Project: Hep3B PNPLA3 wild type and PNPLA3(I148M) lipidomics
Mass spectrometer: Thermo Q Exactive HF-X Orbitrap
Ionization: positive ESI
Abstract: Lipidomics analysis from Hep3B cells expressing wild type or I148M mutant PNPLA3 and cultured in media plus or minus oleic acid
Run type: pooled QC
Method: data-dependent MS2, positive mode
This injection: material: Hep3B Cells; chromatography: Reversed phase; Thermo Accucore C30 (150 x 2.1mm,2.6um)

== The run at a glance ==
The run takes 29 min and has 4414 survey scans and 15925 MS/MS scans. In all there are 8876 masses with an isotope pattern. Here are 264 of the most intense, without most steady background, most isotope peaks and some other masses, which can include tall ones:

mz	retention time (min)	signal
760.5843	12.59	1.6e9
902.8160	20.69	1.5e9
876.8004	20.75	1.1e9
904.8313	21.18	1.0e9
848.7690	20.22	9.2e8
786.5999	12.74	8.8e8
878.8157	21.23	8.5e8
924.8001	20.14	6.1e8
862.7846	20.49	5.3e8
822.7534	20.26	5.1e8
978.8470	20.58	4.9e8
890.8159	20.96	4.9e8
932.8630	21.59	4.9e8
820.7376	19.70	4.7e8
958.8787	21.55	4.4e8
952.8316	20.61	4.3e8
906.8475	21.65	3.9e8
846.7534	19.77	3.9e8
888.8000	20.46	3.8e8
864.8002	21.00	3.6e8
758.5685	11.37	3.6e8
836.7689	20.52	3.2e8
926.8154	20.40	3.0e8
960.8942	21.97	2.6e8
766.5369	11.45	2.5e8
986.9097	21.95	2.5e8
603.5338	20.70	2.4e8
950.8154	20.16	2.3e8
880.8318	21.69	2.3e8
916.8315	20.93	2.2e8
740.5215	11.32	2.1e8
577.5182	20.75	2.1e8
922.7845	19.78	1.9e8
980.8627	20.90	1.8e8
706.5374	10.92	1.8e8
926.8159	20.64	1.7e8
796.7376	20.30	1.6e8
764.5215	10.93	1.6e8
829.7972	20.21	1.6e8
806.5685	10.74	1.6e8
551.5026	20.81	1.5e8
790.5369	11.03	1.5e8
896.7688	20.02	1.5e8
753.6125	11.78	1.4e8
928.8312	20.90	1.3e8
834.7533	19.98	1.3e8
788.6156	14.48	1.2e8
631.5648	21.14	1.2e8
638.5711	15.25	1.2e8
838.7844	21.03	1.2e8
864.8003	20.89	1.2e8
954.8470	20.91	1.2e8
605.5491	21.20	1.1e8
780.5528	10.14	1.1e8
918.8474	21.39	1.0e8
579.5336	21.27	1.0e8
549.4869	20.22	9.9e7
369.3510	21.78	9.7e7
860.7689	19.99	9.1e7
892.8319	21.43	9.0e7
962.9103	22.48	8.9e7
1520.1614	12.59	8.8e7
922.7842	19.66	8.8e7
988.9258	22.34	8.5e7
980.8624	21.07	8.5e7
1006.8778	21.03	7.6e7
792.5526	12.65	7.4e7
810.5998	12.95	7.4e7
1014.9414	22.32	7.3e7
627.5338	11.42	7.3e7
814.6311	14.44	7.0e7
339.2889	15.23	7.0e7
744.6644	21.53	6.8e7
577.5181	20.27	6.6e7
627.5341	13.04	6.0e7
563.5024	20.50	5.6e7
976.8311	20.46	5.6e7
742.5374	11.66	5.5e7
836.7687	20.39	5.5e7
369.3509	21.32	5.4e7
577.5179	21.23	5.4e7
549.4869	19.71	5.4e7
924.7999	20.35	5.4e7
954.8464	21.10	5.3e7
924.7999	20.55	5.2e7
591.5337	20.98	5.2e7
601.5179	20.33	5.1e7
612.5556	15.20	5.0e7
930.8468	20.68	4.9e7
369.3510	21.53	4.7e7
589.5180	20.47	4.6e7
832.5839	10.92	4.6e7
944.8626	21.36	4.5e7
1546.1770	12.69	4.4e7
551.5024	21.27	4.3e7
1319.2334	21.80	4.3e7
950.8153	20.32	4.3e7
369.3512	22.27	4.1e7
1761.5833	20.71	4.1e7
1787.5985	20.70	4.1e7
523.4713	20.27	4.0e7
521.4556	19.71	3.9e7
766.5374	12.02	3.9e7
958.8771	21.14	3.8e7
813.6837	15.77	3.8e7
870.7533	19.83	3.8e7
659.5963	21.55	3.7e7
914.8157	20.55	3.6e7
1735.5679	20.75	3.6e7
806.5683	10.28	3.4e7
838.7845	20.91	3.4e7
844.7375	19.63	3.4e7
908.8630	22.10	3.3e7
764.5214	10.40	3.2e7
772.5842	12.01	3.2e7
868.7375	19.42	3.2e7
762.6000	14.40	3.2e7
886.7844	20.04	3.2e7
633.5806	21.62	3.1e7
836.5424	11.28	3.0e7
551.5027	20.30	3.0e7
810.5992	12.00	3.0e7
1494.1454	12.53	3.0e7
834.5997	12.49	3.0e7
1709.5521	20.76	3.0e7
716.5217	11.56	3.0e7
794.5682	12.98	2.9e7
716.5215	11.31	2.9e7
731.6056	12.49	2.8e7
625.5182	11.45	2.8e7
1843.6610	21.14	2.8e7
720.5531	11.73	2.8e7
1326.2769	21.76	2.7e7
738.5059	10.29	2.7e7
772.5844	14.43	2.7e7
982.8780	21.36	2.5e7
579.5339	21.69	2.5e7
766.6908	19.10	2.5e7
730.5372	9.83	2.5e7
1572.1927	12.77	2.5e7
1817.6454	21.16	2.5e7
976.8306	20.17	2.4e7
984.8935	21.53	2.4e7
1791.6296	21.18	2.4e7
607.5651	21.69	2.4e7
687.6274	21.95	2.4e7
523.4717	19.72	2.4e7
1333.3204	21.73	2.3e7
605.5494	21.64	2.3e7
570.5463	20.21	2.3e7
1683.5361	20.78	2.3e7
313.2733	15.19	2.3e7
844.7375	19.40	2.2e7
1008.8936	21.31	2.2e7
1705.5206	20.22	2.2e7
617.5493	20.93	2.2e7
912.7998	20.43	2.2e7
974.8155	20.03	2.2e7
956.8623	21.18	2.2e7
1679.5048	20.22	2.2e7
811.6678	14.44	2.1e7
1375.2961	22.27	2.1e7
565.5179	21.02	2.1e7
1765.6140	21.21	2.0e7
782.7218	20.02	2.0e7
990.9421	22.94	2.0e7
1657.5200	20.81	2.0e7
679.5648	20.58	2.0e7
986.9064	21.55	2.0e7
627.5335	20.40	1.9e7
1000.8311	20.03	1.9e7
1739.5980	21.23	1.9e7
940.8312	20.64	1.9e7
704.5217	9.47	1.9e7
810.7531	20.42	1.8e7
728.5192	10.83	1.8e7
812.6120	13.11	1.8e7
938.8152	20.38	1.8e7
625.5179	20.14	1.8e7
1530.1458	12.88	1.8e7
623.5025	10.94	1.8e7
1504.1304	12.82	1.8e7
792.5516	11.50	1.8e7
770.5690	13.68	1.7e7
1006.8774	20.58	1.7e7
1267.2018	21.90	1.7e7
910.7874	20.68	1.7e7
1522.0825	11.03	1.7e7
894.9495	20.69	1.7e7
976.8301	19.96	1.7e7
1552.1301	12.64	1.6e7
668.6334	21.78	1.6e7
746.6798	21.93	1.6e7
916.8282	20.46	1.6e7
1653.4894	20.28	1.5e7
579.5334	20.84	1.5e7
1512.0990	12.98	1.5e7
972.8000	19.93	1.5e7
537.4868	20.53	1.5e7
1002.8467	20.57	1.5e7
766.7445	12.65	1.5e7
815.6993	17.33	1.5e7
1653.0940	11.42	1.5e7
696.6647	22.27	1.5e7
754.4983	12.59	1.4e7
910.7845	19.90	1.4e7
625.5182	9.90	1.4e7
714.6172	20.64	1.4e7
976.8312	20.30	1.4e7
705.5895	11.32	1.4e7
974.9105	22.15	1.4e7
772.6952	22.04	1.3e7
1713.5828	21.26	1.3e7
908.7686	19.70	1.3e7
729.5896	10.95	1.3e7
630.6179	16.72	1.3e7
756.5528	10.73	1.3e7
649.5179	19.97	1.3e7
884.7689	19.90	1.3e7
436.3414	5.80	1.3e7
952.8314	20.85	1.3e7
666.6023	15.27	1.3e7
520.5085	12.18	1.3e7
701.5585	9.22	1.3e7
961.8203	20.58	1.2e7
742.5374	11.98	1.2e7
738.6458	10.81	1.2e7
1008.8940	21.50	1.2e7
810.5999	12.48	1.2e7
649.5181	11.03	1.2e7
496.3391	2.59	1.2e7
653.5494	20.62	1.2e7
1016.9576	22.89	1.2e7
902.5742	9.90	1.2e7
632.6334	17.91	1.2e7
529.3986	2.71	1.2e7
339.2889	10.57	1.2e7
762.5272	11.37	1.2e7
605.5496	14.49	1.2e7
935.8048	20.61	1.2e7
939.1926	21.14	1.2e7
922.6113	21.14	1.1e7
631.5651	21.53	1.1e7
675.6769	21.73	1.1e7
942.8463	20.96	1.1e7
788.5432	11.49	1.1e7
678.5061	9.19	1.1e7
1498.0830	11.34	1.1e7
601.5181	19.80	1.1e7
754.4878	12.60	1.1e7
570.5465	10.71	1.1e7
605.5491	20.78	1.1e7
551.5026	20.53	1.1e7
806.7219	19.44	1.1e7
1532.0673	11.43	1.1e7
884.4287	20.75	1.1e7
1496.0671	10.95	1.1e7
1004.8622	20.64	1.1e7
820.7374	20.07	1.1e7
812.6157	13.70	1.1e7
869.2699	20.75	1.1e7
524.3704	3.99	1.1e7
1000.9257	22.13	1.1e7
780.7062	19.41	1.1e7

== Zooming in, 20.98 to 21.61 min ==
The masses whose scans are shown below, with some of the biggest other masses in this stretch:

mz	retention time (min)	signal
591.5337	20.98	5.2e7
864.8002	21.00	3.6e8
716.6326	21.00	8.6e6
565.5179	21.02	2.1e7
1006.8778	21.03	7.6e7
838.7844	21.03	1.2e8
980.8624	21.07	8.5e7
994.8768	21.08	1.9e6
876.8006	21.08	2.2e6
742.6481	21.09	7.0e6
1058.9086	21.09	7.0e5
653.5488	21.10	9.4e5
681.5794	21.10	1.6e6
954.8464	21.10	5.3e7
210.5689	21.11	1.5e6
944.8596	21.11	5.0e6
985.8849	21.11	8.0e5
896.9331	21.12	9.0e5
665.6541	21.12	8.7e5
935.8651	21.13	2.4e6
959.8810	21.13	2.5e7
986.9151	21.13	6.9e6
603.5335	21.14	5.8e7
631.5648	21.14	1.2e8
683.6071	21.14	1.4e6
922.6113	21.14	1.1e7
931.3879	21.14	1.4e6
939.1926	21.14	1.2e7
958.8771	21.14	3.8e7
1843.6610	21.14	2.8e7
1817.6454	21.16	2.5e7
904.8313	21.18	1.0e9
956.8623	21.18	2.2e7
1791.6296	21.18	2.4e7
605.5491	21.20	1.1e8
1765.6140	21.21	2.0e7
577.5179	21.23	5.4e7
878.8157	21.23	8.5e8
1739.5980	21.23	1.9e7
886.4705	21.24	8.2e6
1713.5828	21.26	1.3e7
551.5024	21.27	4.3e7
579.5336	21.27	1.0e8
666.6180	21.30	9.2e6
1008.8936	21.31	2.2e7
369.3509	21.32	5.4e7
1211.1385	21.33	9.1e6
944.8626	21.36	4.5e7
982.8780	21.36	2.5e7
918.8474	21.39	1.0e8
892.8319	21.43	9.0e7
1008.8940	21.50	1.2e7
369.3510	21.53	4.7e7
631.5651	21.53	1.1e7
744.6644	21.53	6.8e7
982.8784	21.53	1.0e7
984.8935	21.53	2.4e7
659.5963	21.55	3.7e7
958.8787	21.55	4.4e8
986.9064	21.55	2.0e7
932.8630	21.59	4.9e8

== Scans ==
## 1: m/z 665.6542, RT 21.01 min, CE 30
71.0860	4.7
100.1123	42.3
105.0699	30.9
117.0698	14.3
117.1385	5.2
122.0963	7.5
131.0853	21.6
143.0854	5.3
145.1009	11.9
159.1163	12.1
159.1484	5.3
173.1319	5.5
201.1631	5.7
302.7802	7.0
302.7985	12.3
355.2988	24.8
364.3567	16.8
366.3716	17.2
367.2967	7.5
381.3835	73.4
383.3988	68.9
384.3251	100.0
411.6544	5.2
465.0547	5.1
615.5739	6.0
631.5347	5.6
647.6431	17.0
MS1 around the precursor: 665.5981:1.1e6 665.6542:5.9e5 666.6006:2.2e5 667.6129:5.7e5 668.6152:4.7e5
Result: Fragment formulas: 131.0853 C10H11+, 117.0698 C9H9+, 105.0699 C8H9+, 100.1123 C6H14N+. Ion C42H85N2O3+, likely [M+H]+ of C42H84N2O3; structure open. The spectrum may be mixed.

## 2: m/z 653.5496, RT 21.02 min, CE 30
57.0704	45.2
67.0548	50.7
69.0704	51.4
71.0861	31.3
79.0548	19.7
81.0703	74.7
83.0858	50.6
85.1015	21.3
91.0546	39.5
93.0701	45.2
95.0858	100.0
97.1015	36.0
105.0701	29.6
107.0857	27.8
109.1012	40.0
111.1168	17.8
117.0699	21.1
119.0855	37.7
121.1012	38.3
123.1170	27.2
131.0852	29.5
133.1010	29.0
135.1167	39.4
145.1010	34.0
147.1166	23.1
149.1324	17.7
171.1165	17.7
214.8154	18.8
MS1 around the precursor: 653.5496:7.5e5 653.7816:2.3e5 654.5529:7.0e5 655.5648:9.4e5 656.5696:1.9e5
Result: Fragments: 95.0858 C7H11+, 93.0701 C7H9+, 83.0858 C6H11+, 81.0703 C6H9+, 69.0704 C5H9+, 67.0548 C5H7+. Ion formula C43H73O4+; adduct and structure open. (p = 0.91)

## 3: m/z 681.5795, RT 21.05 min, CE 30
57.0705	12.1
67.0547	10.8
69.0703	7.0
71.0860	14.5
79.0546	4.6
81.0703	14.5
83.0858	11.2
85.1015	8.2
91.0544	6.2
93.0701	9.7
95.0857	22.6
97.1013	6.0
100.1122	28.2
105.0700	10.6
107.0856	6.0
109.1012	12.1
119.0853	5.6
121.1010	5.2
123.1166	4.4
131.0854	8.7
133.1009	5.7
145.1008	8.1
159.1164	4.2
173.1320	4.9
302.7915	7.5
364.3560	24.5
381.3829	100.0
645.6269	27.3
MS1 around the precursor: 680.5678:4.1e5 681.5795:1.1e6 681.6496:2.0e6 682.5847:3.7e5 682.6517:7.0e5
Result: Ion formula C45H77O4+; adduct and structure open. This scan alone may not settle the call. Much of the strong signal is not assigned to this ion. The spectrum may be mixed.

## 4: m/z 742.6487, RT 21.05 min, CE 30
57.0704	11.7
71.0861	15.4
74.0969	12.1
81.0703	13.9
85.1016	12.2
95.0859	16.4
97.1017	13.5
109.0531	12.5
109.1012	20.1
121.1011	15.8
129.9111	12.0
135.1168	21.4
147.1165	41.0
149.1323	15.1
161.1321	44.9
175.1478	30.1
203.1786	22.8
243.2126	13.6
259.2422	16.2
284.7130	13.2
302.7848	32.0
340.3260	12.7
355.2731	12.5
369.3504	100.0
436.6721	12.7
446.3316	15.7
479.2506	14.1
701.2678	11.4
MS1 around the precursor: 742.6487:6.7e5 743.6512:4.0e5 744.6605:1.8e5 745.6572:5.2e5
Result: Tentative composition C51H84NO2+. (p = 0.86)

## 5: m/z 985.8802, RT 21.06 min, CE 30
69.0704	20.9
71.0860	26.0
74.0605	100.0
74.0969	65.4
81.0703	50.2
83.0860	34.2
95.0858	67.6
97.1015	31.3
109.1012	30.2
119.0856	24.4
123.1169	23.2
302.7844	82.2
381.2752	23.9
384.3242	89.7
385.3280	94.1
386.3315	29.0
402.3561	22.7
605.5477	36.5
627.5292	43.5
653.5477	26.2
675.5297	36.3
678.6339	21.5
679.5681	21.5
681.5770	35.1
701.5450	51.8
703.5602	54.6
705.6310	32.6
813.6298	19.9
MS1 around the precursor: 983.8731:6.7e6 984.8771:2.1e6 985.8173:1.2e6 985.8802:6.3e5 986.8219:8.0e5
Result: Not annotated. The spectrum may be mixed.

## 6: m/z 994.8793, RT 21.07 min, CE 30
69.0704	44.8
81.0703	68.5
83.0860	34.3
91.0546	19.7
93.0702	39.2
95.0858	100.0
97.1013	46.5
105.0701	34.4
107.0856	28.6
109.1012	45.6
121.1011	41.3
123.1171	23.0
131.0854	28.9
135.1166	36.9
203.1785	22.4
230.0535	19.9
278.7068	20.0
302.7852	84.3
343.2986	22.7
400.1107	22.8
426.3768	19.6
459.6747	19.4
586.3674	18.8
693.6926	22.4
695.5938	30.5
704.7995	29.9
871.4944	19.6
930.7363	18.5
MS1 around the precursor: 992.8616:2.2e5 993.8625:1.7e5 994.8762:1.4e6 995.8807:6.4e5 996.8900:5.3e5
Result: Assigned product ions: 95.0858 C7H11+, 81.0703 C6H9+. Tentative composition C64H116NO6+.

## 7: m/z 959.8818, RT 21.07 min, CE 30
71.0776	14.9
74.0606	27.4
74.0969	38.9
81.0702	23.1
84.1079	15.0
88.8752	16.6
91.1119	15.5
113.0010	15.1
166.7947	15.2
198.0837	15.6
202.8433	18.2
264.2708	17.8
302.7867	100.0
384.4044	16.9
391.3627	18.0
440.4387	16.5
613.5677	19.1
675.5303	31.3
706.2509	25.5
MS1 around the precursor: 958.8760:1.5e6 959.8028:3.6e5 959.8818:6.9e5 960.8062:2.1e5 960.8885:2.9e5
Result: Tentative composition C61H116NO6+. The selected precursor is its M+1 isotope peak.

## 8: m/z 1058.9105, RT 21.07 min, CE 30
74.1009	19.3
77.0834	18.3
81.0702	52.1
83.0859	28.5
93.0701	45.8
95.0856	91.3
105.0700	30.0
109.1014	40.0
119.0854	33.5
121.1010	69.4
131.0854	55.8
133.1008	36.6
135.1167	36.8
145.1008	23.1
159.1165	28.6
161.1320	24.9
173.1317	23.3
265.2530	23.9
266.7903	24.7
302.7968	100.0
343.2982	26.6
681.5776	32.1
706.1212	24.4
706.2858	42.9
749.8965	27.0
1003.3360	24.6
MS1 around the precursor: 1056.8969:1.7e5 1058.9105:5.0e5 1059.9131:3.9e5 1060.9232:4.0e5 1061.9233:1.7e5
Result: Fragment formulas: 121.1010 C9H13+, 95.0856 C7H11+. Tentative composition C69H120NO6+. (p = 0.57)

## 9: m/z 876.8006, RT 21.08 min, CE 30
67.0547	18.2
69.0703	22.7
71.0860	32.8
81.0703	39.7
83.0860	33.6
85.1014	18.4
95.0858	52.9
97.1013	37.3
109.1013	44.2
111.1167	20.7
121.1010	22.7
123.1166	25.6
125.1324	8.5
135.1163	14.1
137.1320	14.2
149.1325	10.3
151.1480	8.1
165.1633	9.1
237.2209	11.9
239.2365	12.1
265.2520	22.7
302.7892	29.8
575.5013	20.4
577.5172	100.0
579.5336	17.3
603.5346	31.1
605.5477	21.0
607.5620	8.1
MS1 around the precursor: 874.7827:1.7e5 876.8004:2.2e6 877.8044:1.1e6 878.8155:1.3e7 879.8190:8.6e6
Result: Assigned ions: 109.1013 C8H13+, 97.1013 C7H13+, 95.0858 C7H11+, 83.0860 C6H11+, 81.0703 C6H9+, 71.0860 C5H11+. Lipid: TG 52:2 (C55H102O6, [M+NH4]+).

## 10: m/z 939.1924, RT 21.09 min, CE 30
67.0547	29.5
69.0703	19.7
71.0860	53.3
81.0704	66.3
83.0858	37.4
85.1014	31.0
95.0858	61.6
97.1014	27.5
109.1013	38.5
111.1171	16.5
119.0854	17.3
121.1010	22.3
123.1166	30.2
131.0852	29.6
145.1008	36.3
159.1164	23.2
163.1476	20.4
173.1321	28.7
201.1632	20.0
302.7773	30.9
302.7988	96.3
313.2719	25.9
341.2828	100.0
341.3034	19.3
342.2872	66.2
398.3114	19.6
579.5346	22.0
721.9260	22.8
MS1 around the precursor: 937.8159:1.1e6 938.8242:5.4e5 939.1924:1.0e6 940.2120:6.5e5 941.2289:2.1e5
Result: Not annotated.

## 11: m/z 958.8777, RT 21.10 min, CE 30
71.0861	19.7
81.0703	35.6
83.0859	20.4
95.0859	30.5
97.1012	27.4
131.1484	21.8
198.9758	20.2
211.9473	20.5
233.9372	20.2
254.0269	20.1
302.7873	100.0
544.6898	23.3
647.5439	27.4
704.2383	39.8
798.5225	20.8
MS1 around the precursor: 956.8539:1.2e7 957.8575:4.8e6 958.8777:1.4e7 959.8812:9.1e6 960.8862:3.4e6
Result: Tentative composition C61H116NO6+. Much of the strong signal is not assigned to this ion.

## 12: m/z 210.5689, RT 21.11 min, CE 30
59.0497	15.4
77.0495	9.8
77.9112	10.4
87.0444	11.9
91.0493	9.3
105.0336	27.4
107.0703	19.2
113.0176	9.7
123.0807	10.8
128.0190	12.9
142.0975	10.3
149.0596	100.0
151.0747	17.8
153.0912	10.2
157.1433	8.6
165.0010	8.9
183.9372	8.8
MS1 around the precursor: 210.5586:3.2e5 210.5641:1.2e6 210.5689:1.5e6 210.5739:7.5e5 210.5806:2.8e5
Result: No confident match or formula. The spectrum may be mixed.

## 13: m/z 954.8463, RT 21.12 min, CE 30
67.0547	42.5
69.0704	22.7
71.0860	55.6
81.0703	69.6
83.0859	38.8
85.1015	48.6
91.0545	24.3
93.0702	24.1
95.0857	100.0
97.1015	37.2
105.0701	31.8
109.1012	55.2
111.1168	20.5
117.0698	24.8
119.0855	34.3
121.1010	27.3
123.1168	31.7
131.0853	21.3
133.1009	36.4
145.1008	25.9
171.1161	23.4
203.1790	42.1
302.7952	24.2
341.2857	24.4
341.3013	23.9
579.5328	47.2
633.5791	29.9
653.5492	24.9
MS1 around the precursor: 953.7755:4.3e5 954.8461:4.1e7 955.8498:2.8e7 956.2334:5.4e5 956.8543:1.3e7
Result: Ion C61H112NO6+, likely [M+NH4]+ of C61H108O6; structure open. (p = 0.92) Likely class: Glycerolipids.

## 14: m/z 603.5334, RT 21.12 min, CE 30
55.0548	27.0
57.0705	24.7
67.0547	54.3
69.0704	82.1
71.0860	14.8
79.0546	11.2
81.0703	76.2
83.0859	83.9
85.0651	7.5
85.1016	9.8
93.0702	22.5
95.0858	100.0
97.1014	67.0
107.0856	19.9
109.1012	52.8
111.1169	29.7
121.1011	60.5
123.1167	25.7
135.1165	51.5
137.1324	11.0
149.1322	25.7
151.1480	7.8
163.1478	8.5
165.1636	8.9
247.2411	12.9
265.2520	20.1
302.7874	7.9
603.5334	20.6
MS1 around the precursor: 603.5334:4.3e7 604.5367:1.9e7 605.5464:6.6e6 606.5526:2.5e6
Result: Assigned ions: 95.0858 C7H11+, 83.0859 C6H11+. Ion C39H71O4+, likely [M+H-H2O]+ of C39H72O5; structure open. (p = 0.95) Likely class: Glycerolipids.

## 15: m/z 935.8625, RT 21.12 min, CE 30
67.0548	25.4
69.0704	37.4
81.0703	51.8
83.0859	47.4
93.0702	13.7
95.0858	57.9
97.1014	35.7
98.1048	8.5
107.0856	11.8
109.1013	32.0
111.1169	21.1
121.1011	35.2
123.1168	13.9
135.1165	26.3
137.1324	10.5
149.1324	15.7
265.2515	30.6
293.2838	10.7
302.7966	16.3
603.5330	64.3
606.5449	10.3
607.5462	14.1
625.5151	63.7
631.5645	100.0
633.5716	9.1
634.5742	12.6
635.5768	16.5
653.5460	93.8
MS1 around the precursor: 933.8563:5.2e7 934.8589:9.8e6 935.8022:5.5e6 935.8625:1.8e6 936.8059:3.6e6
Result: Unknown. The spectrum may be mixed.

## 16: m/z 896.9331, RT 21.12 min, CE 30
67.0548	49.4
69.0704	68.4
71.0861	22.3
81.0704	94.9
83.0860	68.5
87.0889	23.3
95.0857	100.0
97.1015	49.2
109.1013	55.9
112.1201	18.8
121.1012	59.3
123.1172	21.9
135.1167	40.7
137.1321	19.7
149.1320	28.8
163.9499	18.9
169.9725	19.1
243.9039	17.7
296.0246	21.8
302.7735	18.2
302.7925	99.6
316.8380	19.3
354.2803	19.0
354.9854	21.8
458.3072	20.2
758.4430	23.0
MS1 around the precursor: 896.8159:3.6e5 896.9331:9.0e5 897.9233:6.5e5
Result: No confident match or formula.

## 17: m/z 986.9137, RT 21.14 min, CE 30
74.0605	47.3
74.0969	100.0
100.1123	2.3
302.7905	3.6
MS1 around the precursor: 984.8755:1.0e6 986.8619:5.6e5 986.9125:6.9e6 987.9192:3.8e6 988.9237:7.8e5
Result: No annotation.

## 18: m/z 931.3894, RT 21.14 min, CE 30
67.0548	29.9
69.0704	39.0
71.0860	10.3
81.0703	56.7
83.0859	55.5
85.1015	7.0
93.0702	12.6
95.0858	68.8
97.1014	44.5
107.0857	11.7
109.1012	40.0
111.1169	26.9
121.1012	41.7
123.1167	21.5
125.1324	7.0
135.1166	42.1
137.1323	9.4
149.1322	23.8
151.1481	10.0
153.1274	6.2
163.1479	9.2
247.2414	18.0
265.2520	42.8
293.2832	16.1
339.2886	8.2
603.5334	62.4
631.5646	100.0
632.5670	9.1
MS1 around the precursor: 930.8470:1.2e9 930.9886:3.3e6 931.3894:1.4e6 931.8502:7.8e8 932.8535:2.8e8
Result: No confident match or formula. The spectrum may be mixed.

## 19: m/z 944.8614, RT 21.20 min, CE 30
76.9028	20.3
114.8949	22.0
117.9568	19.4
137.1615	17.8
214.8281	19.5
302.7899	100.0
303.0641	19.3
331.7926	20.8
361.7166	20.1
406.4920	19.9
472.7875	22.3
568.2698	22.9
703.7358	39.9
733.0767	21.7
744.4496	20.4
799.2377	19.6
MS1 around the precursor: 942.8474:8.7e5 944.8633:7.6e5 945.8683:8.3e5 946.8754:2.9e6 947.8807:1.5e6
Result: Ion formula C60H114NO6+; adduct and structure open. This scan alone may not settle the call. Much of the strong signal is not assigned to this ion.

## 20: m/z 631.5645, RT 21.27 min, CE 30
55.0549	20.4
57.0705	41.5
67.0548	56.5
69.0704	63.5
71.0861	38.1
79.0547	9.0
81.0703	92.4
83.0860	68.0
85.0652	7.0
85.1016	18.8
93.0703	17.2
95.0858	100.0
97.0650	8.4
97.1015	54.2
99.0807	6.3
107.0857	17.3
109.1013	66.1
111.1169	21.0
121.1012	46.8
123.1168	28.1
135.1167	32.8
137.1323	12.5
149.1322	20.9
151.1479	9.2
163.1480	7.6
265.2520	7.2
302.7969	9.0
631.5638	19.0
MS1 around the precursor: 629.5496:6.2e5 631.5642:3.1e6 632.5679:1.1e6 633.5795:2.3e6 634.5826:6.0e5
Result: Fragments: 109.1013 C8H13+, 95.0858 C7H11+, 83.0860 C6H11+, 81.0703 C6H9+, 69.0704 C5H9+, 67.0548 C5H7+. Tentative composition C41H75O4+.

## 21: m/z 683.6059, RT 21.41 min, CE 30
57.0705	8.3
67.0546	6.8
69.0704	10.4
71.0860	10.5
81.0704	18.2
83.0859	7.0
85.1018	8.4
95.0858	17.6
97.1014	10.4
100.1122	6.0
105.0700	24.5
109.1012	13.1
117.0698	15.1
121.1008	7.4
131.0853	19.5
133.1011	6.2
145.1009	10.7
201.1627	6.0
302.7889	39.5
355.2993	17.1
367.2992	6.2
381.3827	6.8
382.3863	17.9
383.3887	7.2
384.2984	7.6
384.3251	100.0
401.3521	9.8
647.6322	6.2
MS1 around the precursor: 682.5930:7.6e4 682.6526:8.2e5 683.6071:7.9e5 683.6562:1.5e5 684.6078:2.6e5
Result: No confident match or formula.

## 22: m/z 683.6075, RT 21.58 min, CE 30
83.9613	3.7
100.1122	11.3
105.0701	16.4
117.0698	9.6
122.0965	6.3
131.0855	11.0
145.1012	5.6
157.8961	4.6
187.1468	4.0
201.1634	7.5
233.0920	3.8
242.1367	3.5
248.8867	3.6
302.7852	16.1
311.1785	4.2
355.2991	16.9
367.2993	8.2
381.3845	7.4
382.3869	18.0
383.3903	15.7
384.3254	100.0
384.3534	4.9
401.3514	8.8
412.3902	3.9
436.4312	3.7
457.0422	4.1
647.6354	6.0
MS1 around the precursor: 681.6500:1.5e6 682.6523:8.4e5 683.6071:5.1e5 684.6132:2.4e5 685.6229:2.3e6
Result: No annotation.

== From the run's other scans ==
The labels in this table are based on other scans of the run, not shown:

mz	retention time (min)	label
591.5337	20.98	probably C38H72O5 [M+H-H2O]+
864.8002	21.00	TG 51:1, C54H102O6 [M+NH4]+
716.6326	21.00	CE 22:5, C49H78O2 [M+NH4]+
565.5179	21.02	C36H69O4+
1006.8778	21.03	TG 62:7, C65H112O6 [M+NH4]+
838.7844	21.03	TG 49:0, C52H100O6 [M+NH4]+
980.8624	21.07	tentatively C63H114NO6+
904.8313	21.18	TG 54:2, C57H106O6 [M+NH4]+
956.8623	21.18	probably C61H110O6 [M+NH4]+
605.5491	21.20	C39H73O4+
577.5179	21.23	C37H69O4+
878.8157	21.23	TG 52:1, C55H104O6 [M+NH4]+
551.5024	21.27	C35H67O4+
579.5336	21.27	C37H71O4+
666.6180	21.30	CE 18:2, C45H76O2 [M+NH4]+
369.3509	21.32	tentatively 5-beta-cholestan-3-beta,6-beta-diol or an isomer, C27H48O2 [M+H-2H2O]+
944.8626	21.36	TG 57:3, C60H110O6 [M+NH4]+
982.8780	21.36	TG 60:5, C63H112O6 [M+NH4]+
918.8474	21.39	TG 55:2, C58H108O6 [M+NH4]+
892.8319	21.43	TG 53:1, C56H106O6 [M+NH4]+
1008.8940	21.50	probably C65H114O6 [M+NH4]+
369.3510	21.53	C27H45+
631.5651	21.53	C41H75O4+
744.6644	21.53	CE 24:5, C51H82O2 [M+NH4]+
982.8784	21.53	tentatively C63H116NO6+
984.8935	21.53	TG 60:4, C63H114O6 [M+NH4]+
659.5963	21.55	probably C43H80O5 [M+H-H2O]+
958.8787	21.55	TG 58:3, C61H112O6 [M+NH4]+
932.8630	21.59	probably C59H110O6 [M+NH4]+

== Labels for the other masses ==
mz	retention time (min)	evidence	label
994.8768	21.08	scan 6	tentatively C64H116NO6+
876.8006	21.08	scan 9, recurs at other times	TG 52:2, C55H102O6 [M+NH4]+ (perhaps background, or a peak's tail)
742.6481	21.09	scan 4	tentatively C51H84NO2+
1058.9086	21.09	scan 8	tentatively C69H120NO6+
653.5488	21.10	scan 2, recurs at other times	C43H73O4+ (perhaps background, or a peak's tail)
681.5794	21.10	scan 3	probably C45H77O4+ (the spectrum may be mixed)
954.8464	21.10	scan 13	probably C61H108O6 [M+NH4]+
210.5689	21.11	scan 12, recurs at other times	unknown (perhaps background, or a peak's tail)
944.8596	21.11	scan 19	probably C60H114NO6+ (the spectrum may be mixed)
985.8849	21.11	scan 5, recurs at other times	unknown (perhaps background, or a peak's tail)
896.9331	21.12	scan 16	unknown
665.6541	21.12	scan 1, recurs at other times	probably C42H84N2O3 [M+H]+ (the spectrum may be mixed) (perhaps background, or a peak's tail)
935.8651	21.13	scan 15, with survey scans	probably an isotope peak of 930.8469
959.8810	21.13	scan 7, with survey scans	probably an isotope peak of 958.8771
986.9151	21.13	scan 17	unknown
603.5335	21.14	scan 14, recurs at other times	probably C39H72O5 [M+H-H2O]+ (perhaps background, or a peak's tail)
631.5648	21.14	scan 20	tentatively C41H75O4+
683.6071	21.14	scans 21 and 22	unknown
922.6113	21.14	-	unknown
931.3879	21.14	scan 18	unknown
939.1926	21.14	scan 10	unknown
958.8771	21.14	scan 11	tentatively C61H116NO6+ (the spectrum may be mixed)
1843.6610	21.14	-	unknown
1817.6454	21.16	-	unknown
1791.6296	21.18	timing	probably [2M+NH4]+ of the molecule that gives 904.8313 (TG 54:2)
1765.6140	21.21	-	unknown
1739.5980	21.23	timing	probably [2M+NH4]+ of the molecule that gives 878.8157 (TG 52:1)
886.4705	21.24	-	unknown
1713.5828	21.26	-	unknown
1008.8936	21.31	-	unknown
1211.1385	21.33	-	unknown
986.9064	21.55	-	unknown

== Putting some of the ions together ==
- At 21.18 min, 2 masses probably come from one molecule, TG 54:2 (C57H106O6): 904.8313 [M+NH4]+ and 1791.6296 [2M+NH4]+.
- At 21.23 min, 2 masses probably come from one molecule, TG 52:1 (C55H104O6): 878.8157 [M+NH4]+ and 1739.5980 [2M+NH4]+.